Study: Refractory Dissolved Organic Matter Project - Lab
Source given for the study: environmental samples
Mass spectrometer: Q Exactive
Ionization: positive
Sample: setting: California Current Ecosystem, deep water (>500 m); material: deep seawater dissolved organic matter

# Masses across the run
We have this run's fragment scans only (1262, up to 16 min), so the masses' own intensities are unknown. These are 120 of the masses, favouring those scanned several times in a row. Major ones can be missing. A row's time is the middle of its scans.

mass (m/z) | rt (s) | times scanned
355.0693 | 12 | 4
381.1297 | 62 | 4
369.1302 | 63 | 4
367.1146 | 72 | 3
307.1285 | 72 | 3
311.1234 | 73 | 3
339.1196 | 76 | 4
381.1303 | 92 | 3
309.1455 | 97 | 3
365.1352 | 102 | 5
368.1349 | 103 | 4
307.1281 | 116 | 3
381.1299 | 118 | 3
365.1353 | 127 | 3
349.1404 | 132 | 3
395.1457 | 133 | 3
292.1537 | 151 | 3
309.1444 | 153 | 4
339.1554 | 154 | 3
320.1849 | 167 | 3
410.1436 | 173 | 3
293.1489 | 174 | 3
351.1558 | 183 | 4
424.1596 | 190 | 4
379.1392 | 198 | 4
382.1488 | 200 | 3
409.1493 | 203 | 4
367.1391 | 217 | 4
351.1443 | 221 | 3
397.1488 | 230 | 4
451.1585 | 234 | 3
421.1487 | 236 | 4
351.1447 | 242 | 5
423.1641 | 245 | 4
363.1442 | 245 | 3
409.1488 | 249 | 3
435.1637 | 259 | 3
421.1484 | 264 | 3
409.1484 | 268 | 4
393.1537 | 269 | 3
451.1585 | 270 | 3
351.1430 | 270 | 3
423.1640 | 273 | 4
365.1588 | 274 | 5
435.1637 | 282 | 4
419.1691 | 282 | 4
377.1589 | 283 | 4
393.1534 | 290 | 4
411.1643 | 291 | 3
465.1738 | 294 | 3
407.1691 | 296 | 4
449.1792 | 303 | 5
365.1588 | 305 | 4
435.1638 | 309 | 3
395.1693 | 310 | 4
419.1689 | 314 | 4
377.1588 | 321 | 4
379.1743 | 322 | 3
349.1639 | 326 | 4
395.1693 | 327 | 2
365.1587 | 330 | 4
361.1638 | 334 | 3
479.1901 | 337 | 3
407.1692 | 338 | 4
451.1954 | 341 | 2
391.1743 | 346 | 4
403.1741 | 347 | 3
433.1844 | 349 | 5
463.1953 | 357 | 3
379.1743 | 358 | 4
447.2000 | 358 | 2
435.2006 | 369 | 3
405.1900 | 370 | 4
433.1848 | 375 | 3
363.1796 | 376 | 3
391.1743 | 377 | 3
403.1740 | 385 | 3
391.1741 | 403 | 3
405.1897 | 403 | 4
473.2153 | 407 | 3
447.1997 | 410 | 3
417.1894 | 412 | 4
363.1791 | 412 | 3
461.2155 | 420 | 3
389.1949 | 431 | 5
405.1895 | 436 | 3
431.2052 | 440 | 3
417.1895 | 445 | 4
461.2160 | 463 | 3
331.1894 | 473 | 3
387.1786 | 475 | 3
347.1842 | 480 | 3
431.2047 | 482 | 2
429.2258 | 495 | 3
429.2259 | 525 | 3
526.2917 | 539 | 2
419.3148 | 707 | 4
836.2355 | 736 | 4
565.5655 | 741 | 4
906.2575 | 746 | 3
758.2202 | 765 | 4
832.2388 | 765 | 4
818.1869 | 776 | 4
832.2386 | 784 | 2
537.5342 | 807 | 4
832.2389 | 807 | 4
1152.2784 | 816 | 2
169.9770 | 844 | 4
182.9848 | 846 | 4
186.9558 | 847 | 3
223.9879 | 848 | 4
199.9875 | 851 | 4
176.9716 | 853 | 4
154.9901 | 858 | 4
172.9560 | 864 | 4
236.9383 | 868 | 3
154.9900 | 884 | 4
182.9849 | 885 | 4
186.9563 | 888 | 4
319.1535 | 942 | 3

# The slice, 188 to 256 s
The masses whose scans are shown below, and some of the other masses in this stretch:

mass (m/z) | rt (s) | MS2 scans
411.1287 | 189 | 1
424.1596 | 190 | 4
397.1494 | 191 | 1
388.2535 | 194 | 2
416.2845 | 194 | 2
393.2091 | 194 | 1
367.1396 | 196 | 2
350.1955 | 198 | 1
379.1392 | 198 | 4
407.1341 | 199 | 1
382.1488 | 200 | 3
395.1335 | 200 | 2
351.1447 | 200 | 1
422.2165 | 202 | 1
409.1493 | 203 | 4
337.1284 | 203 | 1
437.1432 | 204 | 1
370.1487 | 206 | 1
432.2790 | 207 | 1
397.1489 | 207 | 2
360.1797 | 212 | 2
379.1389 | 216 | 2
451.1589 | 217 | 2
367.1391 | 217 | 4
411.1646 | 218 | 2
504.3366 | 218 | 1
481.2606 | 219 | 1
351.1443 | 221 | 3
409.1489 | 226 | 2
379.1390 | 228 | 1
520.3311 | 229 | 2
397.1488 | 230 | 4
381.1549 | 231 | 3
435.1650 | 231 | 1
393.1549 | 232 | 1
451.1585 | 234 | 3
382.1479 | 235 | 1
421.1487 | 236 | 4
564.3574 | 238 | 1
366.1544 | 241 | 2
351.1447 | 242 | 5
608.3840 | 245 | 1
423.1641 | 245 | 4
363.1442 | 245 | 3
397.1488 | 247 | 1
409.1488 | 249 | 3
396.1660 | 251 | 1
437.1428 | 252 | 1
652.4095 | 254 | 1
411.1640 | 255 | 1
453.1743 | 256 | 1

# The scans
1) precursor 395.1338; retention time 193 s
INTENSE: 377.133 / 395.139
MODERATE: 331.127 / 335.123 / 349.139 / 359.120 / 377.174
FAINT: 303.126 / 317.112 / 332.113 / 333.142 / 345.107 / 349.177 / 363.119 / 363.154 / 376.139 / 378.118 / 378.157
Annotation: Best ion formula, uncertain: C19H23O9+. A better scan would help confirm this.

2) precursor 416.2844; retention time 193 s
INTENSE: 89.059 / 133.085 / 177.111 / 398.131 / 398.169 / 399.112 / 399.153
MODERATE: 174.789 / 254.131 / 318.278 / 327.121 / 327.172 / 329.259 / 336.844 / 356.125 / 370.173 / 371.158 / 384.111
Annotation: Best ion formula, uncertain: C18H42NO9+. A better scan would help confirm this.

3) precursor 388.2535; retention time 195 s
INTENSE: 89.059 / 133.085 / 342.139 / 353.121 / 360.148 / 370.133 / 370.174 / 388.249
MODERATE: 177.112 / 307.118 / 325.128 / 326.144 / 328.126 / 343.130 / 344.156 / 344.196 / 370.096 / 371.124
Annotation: [M+NH4]+ of C16H34O9, probably Octaethylene glycol, OCCOCCOCCOCCOCCOCCOCCOCCO.

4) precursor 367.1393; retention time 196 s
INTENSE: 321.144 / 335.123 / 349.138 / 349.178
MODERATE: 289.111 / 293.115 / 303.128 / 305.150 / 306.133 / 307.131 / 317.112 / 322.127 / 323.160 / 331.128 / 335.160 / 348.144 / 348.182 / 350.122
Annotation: Likely metal adduct ion. Estimated probability 0.51.

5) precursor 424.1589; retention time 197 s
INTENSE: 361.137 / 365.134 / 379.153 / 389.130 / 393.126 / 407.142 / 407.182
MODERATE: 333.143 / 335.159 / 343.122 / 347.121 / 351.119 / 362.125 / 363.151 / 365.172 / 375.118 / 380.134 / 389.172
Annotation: No confident formula. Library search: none.

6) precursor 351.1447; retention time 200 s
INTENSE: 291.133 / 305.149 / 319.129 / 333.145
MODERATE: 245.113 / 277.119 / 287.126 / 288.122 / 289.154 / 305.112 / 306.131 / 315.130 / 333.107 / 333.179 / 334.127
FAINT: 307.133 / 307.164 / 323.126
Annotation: No confident formula. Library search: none.

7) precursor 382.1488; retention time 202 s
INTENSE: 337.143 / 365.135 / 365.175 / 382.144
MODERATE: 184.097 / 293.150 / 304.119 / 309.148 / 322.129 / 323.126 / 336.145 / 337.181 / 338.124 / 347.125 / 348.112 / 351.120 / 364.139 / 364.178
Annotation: Likely metal adduct ion. A better scan would help confirm this. Estimated probability 0.55.

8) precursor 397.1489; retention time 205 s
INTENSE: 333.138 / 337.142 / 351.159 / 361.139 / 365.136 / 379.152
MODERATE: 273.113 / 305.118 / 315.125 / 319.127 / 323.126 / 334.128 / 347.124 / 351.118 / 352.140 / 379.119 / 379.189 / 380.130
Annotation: Likely metal adduct ion. Estimated probability 0.71.

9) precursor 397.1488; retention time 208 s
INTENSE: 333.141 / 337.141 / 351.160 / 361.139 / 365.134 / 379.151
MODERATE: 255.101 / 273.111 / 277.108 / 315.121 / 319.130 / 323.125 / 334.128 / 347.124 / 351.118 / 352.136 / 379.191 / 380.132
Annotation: Likely metal adduct ion. Estimated probability 0.71.

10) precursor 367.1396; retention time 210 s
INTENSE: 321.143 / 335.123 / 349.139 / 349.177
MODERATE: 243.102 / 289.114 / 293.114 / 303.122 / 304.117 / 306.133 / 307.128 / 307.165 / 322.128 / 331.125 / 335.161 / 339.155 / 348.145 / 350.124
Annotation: Mass differences fit CH2O2 + H2O to 303.122. No confident formula. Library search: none.

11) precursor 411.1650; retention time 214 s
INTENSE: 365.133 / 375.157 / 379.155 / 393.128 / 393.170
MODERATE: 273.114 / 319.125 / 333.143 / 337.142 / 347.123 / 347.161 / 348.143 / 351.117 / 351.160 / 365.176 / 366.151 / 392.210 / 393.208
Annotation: No confident formula. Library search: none.

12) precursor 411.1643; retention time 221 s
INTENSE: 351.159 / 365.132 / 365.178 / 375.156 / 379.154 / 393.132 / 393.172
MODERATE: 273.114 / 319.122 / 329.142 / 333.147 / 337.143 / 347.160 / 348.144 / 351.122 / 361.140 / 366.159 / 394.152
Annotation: Best ion formula, uncertain: C20H27O9+. This ion alone may not settle the call.

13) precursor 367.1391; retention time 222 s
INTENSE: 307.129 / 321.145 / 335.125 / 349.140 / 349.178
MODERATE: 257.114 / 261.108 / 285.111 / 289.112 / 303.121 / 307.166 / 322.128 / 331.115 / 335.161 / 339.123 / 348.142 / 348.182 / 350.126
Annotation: Best ion formula, uncertain: C18H23O8+. A better scan would help confirm this.

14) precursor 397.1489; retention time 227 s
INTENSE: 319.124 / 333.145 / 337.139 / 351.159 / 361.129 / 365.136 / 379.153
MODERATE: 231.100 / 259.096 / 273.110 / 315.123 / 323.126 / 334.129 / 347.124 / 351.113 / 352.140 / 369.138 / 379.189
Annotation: Likely metal adduct ion. Estimated probability 0.71.

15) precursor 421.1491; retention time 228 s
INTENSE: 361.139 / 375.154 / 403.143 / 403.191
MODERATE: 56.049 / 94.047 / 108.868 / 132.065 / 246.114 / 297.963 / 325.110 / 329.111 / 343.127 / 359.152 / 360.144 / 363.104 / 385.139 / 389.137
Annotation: By mass alone: 132.065 C5H10NO3+, 56.049 C3H6N+. No confident formula. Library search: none.

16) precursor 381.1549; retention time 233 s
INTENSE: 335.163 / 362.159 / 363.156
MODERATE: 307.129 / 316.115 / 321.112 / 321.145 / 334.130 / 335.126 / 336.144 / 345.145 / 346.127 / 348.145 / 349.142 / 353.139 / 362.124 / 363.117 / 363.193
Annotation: Best ion formula, uncertain: C19H25O8+. A better scan would help confirm this.

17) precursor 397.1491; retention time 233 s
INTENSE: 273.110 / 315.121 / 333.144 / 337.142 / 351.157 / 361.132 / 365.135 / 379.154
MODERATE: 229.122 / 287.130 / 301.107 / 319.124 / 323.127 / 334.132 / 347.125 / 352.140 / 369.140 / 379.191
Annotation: Likely metal adduct ion. Estimated probability 0.71.

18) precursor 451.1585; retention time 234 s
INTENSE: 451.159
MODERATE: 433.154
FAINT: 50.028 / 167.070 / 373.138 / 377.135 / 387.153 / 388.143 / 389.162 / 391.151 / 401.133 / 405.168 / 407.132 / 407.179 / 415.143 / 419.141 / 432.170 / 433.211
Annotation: By mass alone: 167.070 C9H11O3+. No confident formula. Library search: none.

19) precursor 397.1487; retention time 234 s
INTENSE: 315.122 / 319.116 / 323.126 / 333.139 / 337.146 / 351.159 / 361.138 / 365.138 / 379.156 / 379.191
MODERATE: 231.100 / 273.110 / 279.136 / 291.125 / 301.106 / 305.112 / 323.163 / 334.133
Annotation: Likely metal adduct ion. Estimated probability 0.71.

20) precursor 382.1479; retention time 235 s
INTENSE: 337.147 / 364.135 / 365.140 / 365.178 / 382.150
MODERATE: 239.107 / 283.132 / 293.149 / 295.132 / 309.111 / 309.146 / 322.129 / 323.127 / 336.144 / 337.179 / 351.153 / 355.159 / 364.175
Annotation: No confident formula. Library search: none.

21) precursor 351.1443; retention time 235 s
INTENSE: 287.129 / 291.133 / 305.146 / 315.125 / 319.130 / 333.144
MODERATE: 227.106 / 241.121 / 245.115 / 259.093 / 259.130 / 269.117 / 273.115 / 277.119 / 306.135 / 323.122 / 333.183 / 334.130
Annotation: Best ion formula, uncertain: C18H23O7+. A better scan would help confirm this.

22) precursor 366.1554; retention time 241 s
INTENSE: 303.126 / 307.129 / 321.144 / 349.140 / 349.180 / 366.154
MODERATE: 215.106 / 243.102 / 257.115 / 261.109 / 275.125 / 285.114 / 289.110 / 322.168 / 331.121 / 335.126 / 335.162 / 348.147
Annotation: Best ion formula, uncertain: C18H24NO7+.

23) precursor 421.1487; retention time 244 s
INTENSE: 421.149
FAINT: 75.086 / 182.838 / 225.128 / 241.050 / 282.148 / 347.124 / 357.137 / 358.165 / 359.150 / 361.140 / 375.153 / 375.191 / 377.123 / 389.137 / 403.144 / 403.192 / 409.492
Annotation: Best ion formula, uncertain: C21H25O9+. A better scan would help confirm this.

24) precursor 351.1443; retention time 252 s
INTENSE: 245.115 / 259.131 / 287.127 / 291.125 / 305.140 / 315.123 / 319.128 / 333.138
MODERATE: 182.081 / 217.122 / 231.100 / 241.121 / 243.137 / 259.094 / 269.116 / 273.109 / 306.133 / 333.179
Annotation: Likely formula C18H22O7 ([M+H]+, ion C18H23O7+).

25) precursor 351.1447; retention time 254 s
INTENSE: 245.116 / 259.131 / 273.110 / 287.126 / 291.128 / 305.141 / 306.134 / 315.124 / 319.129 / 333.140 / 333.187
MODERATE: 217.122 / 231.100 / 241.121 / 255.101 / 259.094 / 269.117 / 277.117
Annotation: Mass differences fit 2 H2O to 315.124. No confident formula. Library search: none.

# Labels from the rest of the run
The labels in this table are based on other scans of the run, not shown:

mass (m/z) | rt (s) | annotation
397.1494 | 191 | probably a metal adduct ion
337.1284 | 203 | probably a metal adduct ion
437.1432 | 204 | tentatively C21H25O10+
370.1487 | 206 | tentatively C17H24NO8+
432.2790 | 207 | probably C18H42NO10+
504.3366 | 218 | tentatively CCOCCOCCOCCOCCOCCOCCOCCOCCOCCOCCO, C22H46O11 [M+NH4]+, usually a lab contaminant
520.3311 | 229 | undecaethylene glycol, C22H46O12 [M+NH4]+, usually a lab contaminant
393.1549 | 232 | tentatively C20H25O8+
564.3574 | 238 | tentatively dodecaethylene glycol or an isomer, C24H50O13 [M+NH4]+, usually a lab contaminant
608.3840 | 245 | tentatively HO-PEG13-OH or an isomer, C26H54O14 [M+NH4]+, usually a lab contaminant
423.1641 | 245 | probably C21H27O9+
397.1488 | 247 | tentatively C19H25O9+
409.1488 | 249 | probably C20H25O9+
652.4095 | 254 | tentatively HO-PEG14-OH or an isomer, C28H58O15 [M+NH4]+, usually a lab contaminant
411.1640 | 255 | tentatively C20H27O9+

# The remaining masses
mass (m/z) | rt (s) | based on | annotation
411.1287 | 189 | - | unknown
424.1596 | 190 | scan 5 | unknown
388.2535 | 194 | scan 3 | likely Octaethylene glycol, C16H34O9 [M+NH4]+, usually a lab contaminant
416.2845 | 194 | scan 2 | tentatively C18H42NO9+
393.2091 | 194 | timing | probably [M+Na]+ of the molecule that gives 388.2535 (likely Octaethylene glycol), usually a lab contaminant
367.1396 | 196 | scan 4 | probably a metal adduct ion
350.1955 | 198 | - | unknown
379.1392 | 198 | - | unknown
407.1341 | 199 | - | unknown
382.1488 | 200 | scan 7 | probably a metal adduct ion
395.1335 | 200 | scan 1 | tentatively C19H23O9+
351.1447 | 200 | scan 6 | unknown
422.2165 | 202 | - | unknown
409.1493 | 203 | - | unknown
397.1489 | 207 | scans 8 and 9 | probably a metal adduct ion
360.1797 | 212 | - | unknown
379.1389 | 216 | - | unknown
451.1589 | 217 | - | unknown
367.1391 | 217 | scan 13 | tentatively C18H23O8+
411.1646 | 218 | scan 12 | tentatively C20H27O9+
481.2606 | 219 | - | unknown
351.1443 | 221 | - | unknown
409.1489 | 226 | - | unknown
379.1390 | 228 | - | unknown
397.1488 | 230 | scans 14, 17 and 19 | probably a metal adduct ion
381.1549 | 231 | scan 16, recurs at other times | tentatively C19H25O8+ (perhaps background, or a peak's tail)
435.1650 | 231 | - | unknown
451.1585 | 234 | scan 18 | unknown
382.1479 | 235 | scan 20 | unknown
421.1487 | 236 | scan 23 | tentatively C21H25O9+
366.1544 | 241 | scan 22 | tentatively C18H24NO7+
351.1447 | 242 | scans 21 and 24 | probably C18H22O7 [M+H]+
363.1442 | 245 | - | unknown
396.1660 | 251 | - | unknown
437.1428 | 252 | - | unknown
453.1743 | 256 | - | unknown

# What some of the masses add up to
- At 194 s, 2 masses probably come from one molecule, likely Octaethylene glycol (C16H34O9), usually a lab contaminant: 388.2535 [M+NH4]+ and 393.2091 [M+Na]+.